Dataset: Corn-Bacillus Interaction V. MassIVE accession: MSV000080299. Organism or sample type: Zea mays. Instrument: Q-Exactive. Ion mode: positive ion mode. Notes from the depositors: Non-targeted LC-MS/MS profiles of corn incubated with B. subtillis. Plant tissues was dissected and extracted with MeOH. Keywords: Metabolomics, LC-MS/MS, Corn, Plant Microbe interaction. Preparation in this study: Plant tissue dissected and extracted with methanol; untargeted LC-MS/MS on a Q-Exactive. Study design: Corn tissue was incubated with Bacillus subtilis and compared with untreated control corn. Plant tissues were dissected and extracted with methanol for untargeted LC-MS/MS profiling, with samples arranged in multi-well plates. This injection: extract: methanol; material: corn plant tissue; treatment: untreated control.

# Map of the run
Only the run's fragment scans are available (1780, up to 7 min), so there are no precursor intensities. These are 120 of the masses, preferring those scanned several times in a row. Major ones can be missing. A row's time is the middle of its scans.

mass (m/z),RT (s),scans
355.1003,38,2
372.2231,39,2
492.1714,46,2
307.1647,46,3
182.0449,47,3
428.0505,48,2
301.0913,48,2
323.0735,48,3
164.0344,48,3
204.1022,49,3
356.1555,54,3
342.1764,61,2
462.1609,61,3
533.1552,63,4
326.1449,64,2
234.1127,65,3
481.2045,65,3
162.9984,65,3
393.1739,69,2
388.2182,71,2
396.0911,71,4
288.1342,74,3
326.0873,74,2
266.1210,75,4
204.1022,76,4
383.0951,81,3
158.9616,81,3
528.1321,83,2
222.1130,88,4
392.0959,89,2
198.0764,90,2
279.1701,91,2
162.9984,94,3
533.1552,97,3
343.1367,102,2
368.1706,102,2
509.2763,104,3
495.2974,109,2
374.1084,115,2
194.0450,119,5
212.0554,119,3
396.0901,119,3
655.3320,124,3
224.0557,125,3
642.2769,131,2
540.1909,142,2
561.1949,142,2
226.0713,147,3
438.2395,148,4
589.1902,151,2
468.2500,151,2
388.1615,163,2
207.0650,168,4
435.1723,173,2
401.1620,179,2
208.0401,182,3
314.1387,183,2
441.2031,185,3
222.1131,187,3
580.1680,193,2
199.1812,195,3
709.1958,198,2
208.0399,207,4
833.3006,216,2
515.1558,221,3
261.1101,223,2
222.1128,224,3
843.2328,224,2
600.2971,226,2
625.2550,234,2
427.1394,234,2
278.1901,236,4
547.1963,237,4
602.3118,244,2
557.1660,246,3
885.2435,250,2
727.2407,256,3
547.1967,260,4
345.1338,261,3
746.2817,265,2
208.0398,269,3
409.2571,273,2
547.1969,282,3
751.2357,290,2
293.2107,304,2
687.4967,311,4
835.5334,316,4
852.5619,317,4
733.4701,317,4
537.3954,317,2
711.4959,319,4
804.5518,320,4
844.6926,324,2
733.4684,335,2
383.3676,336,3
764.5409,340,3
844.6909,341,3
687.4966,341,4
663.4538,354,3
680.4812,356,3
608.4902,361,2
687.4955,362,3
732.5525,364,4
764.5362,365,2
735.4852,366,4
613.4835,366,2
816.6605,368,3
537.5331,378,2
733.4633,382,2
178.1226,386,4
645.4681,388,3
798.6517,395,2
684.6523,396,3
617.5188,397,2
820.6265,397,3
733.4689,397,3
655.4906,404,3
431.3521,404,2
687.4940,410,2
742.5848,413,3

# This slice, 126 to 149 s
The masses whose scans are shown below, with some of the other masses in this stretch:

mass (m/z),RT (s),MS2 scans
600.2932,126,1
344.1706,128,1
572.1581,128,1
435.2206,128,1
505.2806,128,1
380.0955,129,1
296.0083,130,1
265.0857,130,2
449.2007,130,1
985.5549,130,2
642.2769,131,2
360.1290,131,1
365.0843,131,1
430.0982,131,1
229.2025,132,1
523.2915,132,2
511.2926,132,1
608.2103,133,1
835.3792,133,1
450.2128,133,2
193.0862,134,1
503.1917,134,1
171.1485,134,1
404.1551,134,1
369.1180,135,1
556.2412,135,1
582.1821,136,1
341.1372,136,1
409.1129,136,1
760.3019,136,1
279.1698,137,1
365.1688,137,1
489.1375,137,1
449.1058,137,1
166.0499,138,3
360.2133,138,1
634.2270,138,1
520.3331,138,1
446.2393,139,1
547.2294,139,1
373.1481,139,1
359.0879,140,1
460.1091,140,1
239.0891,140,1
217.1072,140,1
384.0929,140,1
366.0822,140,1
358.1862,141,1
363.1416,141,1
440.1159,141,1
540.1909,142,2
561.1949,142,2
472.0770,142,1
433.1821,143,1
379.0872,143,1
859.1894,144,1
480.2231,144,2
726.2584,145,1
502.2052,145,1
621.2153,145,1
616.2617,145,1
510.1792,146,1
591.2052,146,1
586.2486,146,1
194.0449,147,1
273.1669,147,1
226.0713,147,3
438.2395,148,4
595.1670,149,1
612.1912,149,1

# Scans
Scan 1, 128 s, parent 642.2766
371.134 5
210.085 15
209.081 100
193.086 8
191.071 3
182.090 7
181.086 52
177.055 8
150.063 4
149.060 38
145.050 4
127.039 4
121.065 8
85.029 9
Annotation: Assigned product ions: 209.081 C11H13O4+, 181.086 C10H13O3+, 149.060 C9H9O2+. C30H44NO14+; most likely C30H40O14 as [M+NH4]+. No structure assigned.

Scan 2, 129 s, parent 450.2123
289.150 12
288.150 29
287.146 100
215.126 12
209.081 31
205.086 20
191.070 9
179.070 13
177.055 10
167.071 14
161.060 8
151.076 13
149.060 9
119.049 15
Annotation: The ion is C23H32NO8+. A better scan would help confirm this.

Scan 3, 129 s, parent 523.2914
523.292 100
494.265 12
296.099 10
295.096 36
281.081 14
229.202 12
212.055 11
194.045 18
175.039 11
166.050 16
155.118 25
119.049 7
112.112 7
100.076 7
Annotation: Fragments: 295.096 C18H15O4+, 194.045 C9H8NO4+, 155.118 C8H15N2O+. C29H39N4O5+; most likely C29H38N4O5 as [M+H]+. No structure assigned.
Ranked candidates for C29H38N4O5 [M+H]+:
- Ephedradine B, COc1cc(C2Oc3ccc4cc3C2C(=O)N2CCCCNCCCNC4CC(O)=NCCC2)ccc1O (0.18)
- COc1cc2cc3c1OC(c1ccc(O)cc1)C3C(=O)N1CCCCNCCCNC2CC(=O)NCCC1 (0.04)
- something else (0.78)

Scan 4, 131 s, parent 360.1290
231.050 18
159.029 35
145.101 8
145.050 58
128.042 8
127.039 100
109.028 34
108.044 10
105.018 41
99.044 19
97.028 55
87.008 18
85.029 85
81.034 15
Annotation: Fragments: 145.050 C6H9O4+, 127.039 C6H7O3+, 97.028 C5H5O2+, 85.029 C4H5O2+. Likely O=C(O)CC(=O)OCC1OC(Oc2ccccc2)C(O)C(O)C1O or a close isomer (C15H18O9, [M+NH4]+).

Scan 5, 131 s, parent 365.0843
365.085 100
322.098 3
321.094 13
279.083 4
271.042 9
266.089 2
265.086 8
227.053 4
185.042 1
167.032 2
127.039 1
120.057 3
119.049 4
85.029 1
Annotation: Appears at about the same time as scan 4, and the two masses fit one molecule, C15H18O9, as [M+NH4]+ there and [M+Na]+ here. Neutral losses: CO2 to 321.094, C3H2O3 to 279.083. Peaks explained: 321.094 C14H18NaO7+, 279.083 C12H16NaO6+, 271.042 C9H12NaO8+, 227.053 C8H12NaO6+. Tentatively O=C(O)CC(=O)OCC1OC(Oc2ccccc2)C(O)C(O)C1O or a related isomer (C15H18O9, [M+Na]+).

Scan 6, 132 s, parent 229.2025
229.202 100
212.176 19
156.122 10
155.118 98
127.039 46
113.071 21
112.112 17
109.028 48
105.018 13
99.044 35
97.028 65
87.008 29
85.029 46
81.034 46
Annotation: Neutral losses: NH3 to 212.176. The ion is C11H25N4O+. A better scan would help confirm this.

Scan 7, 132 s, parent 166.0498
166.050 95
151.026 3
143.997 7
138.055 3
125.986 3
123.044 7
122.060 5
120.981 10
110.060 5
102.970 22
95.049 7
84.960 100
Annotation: The ion is C8H8NO3+. May be an in-source fragment. Some main peaks are unassigned, so the spectrum may be mixed.

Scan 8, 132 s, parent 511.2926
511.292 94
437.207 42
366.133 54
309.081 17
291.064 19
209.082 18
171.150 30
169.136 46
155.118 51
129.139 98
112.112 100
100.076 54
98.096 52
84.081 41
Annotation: Best ion formula, uncertain: C28H39N4O5+. This ion alone may not settle the call.

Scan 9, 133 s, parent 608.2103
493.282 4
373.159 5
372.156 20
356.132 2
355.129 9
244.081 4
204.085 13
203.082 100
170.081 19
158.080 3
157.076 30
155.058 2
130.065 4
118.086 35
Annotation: Low-mass fragments fit 170.081 C8H12NO3+, 157.076 C10H9N2+, 118.086 C5H12NO2+. No formula scored well. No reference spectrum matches.

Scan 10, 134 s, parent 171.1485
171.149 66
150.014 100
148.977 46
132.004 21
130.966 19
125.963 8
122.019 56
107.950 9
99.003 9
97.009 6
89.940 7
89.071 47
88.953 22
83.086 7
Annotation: Low-mass fragments fit 89.071 C3H9N2O+, 83.086 C6H11+. No formula scored well. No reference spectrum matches.

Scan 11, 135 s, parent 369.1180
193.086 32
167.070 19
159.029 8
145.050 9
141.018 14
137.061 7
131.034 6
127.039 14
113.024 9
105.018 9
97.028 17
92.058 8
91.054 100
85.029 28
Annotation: Neutral losses: C6H8O6 to 193.086. Peaks explained: 193.086 C11H13O3+, 91.054 C7H7+. C17H21O9+; most likely C17H20O9 as [M+H]+. No structure assigned.

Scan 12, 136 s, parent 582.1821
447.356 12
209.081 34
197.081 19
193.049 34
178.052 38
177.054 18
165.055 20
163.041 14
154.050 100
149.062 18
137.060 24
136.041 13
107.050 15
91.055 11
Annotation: Best ion formula, uncertain: C26H32NO14+. A better scan would help confirm this.

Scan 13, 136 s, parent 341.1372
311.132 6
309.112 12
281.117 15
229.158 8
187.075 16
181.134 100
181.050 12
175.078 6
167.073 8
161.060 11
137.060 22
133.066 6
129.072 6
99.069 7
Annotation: Neutral losses: CH4O to 309.112, C2H4O2 to 281.117. Best ion formula, uncertain: C20H21O5+. A better scan would help confirm this. Some main peaks are unassigned, so the spectrum may be mixed.

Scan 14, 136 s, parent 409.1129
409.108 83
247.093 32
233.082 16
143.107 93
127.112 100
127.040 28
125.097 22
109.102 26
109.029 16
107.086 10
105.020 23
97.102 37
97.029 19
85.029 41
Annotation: Neutral losses: C6H8O6 to 233.082. Low-mass fragments fit 143.107 C8H15O2+, 127.112 C8H15O+, 107.086 C8H11+, 85.029 C4H5O2+. No formula scored well. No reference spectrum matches.

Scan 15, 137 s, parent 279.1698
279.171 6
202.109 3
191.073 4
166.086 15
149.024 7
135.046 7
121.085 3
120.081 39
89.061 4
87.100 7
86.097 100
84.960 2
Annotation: Fragment formulas: 166.086 C9H12NO2+, 149.024 C8H5O3+, 120.081 C8H10N+, 86.097 C5H12N+. Tentatively H-Leu-Phe-OH, CC(C)CC(N)C(=O)NC(Cc1ccccc1)C(=O)O or a related isomer (C15H22N2O3, [M+H]+). Likely class: Carboxylic acids and derivatives.

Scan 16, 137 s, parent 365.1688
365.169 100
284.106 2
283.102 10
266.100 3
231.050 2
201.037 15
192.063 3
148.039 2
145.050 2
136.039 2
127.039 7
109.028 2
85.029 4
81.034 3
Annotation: Low-mass fragments fit 145.050 C6H9O4+, 127.039 C6H7O3+, 109.028 C6H5O2+, 85.029 C4H5O2+, 81.034 C5H5O+. No formula scored well. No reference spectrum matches.

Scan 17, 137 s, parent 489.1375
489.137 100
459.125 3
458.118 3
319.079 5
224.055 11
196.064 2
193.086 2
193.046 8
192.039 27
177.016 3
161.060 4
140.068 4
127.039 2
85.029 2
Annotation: Fragment formulas: 459.125 C21H24NaO10+, 319.079 C14H16NaO7+, 193.086 C11H13O3+, 177.016 C7H6NaO4+, 161.060 C10H9O2+, 85.029 C4H5O2+. C22H26NaO11+; most likely C22H26O11 as [M+Na]+. No structure assigned.

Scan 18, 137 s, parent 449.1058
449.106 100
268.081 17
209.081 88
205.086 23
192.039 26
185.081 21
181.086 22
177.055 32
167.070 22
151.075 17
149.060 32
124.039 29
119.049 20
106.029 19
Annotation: Low-mass fragments fit 124.039 C6H6NO2+. No formula scored well. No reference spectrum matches.

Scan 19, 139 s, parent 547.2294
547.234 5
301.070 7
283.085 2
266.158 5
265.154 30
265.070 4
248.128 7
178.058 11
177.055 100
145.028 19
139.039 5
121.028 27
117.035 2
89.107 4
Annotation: Fragments: 265.154 C14H21N2O3+, 177.055 C10H9O3+, 121.028 C7H5O2+. C27H35N2O10+; most likely C27H34N2O10 as [M+H]+. No structure assigned.
Ranked candidates for C27H34N2O10 [M+H]+:
- COc1cc(C=CC(=O)NCCCCN)ccc1OC1OC(COC(=O)c2ccc(O)cc2)C(O)C(O)C1O (in silico) (0.20)
- something else (0.80)

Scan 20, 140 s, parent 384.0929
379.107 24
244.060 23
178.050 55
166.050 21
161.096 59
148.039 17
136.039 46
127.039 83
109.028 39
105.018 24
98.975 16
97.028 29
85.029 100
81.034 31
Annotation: Assigned product ions: 161.096 C11H13O+, 127.039 C6H7O3+, 85.029 C4H5O2+. C16H18NO10+; most likely C16H17NO10 as [M+H]+. No structure assigned.
Ranked candidates for C16H17NO10 [M+H]+:
- O=C(O)CC(=O)OCC1OC(n2c(=O)oc3ccccc32)C(O)C(O)C1O (in silico) (0.15)
- something else (0.85)

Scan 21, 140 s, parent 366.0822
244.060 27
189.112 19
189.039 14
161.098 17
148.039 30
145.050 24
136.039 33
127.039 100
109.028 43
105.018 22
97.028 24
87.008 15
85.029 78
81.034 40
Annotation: Comes out with scan 20, and the two masses fit one molecule, C16H17NO10, as [M+H]+ there and [M+H-H2O]+ here. So this ion is probably C16H16NO9+.

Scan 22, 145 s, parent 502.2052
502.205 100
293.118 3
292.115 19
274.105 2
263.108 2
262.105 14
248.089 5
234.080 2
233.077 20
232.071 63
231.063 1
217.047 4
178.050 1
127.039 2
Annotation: Assigned ions: 292.115 C13H19NNaO5+, 262.105 C12H17NNaO4+, 248.089 C11H15NNaO4+, 217.047 C10H10NaO4+. C24H33NNaO9+; most likely C24H33NO9 as [M+Na]+. No structure assigned.
Ranked candidates for C24H33NO9 [M+Na]+:
- COc1cc(C(NCCO)C(CO)Oc2c(OC)cc(C=CCO)cc2OC)cc(OC)c1O (in silico) (0.20)
- something else (0.80)

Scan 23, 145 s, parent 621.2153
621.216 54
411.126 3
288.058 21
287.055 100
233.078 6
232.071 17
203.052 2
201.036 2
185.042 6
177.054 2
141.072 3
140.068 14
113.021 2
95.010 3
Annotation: Fragments: 287.055 C15H11O6+, 233.078 C11H14NaO4+, 185.042 C6H10NaO5+. C28H38NaO14+; most likely C28H38O14 as [M+Na]+. No structure assigned.
Ranked candidates for C28H38O14 [M+Na]+:
- COc1cc(C(O)C(COC2OC(CO)C(O)C(O)C2O)Oc2c(OC)cc(CC=CO)cc2OC)cc(OC)c1O (0.10)
- COc1cc(C(OC2OC(CO)C(O)C(O)C2O)C(CO)Oc2c(OC)cc(C=CCO)cc2OC)cc(OC)c1O (0.09)
- COc1cc(C=CCO)cc(OC)c1OC(CO)C(O)c1cc(OC)c(OC2OC(CO)C(O)C(O)C2O)c(OC)c1 (0.04)
- something else (0.77)

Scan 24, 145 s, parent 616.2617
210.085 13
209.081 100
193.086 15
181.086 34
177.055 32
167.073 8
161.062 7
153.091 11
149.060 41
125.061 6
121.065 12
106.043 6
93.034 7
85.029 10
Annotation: Appears at about the same time as scan 23, and together they fit one molecule, C28H38O14, as [M+Na]+ there and [M+NH4]+ here. Assigned ions: 209.081 C11H13O4+, 193.086 C11H13O3+, 181.086 C10H13O3+, 177.055 C10H9O3+, 149.060 C9H9O2+, 121.065 C8H9O+. Tentatively COc1cc(C(O)C(COC2OC(CO)C(O)C(O)C2O)Oc2c(OC)cc(C=CCO)cc2OC)cc(OC)c1O or a related isomer (C28H38O14, [M+NH4]+).
Ranked candidates for C28H38O14 [M+NH4]+:
- COc1cc(C(O)C(COC2OC(CO)C(O)C(O)C2O)Oc2c(OC)cc(C=CCO)cc2OC)cc(OC)c1O (0.07)
- COc1cc(C=CCO)cc(OC)c1OC(CO)C(O)c1cc(OC)c(OC2OC(CO)C(O)C(O)C2O)c(OC)c1 (0.04)
- COc1cc(C(O)C(COC2C(O)OC(CO)C(O)C2O)Oc2c(OC)cc(C=CCO)cc2OC)cc(OC)c1O (0.03)
- something else (0.86)

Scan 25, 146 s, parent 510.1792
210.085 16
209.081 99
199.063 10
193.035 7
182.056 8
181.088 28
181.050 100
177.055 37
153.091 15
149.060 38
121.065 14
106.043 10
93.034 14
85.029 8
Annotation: Low-mass fragments fit 121.065 C8H9O+, 93.034 C6H5O+. No formula scored well. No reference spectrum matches.

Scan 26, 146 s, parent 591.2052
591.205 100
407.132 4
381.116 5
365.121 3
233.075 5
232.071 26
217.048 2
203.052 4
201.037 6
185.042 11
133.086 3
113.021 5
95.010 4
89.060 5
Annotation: Peaks explained: 201.037 C6H10NaO6+, 185.042 C6H10NaO5+, 89.060 C4H9O2+. C27H36NaO13+; most likely C27H36O13 as [M+Na]+. No structure assigned.
Ranked candidates for C27H36O13 [M+Na]+:
- Citrusin B, COc1cc(C(O)C(CO)Oc2c(OC)cc(C=CCO)cc2OC)ccc1OC1OC(CO)C(O)C(O)C1O (0.06)
- COc1cc(C(O)C(COC2OC(CO)C(O)C(O)C2O)Oc2c(OC)cc(C=CCO)cc2OC)ccc1O (0.05)
- Guaiacylglycerol beta-sinapyl ether 7-O-glucoside, COc1cc(C(OC2OC(CO)C(O)C(O)C2O)C(CO)Oc2c(OC)cc(C=CCO)cc2OC)ccc1O (0.05)
- something else (0.84)

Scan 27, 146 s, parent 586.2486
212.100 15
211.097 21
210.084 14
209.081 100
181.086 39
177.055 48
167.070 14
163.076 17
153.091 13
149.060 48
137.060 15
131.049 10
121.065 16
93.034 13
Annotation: Comes out with scan 26, and together they fit one molecule, C27H36O13, as [M+Na]+ there and [M+NH4]+ here. Assigned product ions: 209.081 C11H13O4+, 177.055 C10H9O3+, 149.060 C9H9O2+. Tentatively Citrusin B, COc1cc(C(O)C(CO)Oc2c(OC)cc(C=CCO)cc2OC)ccc1OC1OC(CO)C(O)C(O)C1O or a related isomer (C27H36O13, [M+NH4]+).
Ranked candidates for C27H36O13 [M+NH4]+:
- Citrusin B, COc1cc(C(O)C(CO)Oc2c(OC)cc(C=CCO)cc2OC)ccc1OC1OC(CO)C(O)C(O)C1O (0.29)
- Guaiacylglycerol beta-sinapyl ether 7-O-glucoside, COc1cc(C(OC2OC(CO)C(O)C(O)C2O)C(CO)Oc2c(OC)cc(C=CCO)cc2OC)ccc1O (0.11)
- COc1cc(C(O)C(CO)Oc2c(OC)cc(C=CCOC3OC(CO)C(O)C(O)C3O)cc2OC)ccc1O (0.03)
- something else (0.57)

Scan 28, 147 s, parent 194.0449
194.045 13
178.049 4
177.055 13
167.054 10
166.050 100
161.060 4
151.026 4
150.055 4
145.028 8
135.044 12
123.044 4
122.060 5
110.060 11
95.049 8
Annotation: Neutral losses: CO to 166.050. Assigned product ions: 166.050 C8H8NO3+, 135.044 C8H7O2+, 123.044 C7H7O2+, 122.060 C7H8NO+, 110.060 C6H8NO+, 95.049 C6H7O+. The ion is C9H8NO4+.

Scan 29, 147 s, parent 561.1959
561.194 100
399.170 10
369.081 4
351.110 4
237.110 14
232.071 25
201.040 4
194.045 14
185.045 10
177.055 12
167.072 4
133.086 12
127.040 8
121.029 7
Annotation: Best ion formula, uncertain: C26H34NaO12+. A better scan would help confirm this.

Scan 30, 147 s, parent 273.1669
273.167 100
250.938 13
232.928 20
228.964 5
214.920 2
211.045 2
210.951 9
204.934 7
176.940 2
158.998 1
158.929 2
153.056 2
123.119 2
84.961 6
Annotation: Best ion formula, uncertain: C12H26NaO5+. This ion alone may not settle the call.

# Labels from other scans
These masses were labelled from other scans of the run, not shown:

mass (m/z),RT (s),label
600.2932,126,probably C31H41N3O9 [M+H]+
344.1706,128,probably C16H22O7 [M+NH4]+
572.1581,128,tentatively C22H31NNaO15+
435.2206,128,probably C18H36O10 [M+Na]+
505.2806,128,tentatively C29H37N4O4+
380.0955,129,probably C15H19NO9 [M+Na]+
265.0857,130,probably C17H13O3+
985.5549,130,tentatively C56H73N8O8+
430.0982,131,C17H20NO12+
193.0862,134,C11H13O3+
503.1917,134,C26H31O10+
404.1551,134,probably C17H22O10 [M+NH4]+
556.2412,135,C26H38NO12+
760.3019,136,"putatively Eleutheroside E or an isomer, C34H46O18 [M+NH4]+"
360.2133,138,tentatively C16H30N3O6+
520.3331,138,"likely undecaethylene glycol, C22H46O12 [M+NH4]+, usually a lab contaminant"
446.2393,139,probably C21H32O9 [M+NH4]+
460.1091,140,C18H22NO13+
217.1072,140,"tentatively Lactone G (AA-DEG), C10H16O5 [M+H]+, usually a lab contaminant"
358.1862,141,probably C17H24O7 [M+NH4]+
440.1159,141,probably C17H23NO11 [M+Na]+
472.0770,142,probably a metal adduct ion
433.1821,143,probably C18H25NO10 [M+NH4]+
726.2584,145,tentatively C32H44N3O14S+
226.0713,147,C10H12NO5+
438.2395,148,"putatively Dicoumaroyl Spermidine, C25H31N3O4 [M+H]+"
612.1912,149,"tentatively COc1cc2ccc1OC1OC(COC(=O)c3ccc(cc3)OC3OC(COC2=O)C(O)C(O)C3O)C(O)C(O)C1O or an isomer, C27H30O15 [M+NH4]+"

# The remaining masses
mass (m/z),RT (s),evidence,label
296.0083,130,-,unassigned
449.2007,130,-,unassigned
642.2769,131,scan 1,probably C30H40O14 [M+NH4]+
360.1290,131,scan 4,"likely O=C(O)CC(=O)OCC1OC(Oc2ccccc2)C(O)C(O)C1O or an isomer, C15H18O9 [M+NH4]+"
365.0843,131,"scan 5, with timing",probably [M+Na]+ of the molecule that gives 360.1290 (likely O=C(O)CC(=O)OCC1OC(Oc2ccccc2)C(O)C(O)C1O or an isomer)
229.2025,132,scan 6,probably C11H25N4O+
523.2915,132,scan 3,probably C29H38N4O5 [M+H]+
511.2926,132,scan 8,tentatively C28H39N4O5+
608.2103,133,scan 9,unassigned
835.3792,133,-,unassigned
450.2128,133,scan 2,probably C23H32NO8+
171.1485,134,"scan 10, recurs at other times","unassigned (perhaps background, or a peak's tail)"
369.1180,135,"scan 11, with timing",probably [M+H-H2O]+ of the molecule that gives 404.1551 (C17H22O10)
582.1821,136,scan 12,tentatively C26H32NO14+
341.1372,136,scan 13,tentatively C20H21O5+ (the spectrum may be mixed)
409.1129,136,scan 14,unassigned
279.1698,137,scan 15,"tentatively H-Leu-Phe-OH or an isomer, C15H22N2O3 [M+H]+"
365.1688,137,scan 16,unassigned
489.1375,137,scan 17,probably C22H26O11 [M+Na]+
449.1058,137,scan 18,unassigned
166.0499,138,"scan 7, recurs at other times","probably C8H8NO3+ (the spectrum may be mixed) (perhaps background, or a peak's tail)"
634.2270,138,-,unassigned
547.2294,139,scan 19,probably C27H34N2O10 [M+H]+
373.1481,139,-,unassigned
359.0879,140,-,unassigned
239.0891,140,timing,"probably [M+Na]+ of the molecule that gives 217.1072 (tentatively Lactone G (AA-DEG)), usually a lab contaminant"
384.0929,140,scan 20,probably C16H17NO10 [M+H]+
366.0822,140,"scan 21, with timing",probably [M+H-H2O]+ of the molecule that gives 384.0929 (C16H17NO10)
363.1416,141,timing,probably [M+Na]+ of the molecule that gives 358.1862 (C17H24O7)
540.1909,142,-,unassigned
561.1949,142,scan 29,tentatively C26H34NaO12+
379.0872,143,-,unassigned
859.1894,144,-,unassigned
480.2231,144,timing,probably [M+H]+ of the molecule that gives 502.2052 (C24H33NO9)
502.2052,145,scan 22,probably C24H33NO9 [M+Na]+
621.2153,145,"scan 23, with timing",probably [M+Na]+ of the molecule that gives 616.2617 (C28H38O14)
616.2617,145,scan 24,"tentatively COc1cc(C(O)C(COC2OC(CO)C(O)C(O)C2O)Oc2c(OC)cc(C=CCO)cc2OC)cc(OC)c1O or an isomer, C28H38O14 [M+NH4]+"
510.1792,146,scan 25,unassigned
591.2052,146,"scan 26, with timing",probably [M+Na]+ of the molecule that gives 586.2486 (tentatively Citrusin B or an isomer)
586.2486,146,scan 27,"tentatively Citrusin B or an isomer, C27H36O13 [M+NH4]+"
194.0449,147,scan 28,C9H8NO4+
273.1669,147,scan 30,tentatively C12H26NaO5+
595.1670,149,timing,probably [M+H]+ of the molecule that gives 612.1912 (C27H30O15)

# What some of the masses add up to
- At 131 s, 2 masses probably come from one molecule, likely O=C(O)CC(=O)OCC1OC(Oc2ccccc2)C(O)C(O)C1O or an isomer (C15H18O9): 360.1290 [M+NH4]+ and 365.0843 [M+Na]+.
- At 134 s, 2 masses probably come from one molecule, C17H22O10: 404.1551 [M+NH4]+ and 369.1180 [M+H-H2O]+.
- At 140 s, 2 masses probably come from one molecule, tentatively Lactone G (AA-DEG) (C10H16O5), usually a lab contaminant: 217.1072 [M+H]+ and 239.0891 [M+Na]+.
- At 140 s, 2 masses probably come from one molecule, C16H17NO10: 384.0929 [M+H]+ and 366.0822 [M+H-H2O]+.
- At 141 s, 2 masses probably come from one molecule, C17H24O7: 358.1862 [M+NH4]+ and 363.1416 [M+Na]+.
- At 145 s, 2 masses probably come from one molecule, C24H33NO9: 502.2052 [M+Na]+ and 480.2231 [M+H]+.
- At 145 s, 2 masses probably come from one molecule, tentatively COc1cc(C(O)C(COC2OC(CO)C(O)C(O)C2O)Oc2c(OC)cc(C=CCO)cc2OC)cc(OC)c1O or an isomer (C28H38O14): 616.2617 [M+NH4]+ and 621.2153 [M+Na]+.
- At 146 s, 2 masses probably come from one molecule, tentatively Citrusin B or an isomer (C27H36O13): 586.2486 [M+NH4]+ and 591.2052 [M+Na]+.
- At 149 s, 2 masses probably come from one molecule, tentatively COc1cc2ccc1OC1OC(COC(=O)c3ccc(cc3)OC3OC(COC2=O)C(O)C(O)C3O)C(O)C(O)C1O or an isomer (C27H30O15): 612.1912 [M+NH4]+ and 595.1670 [M+H]+.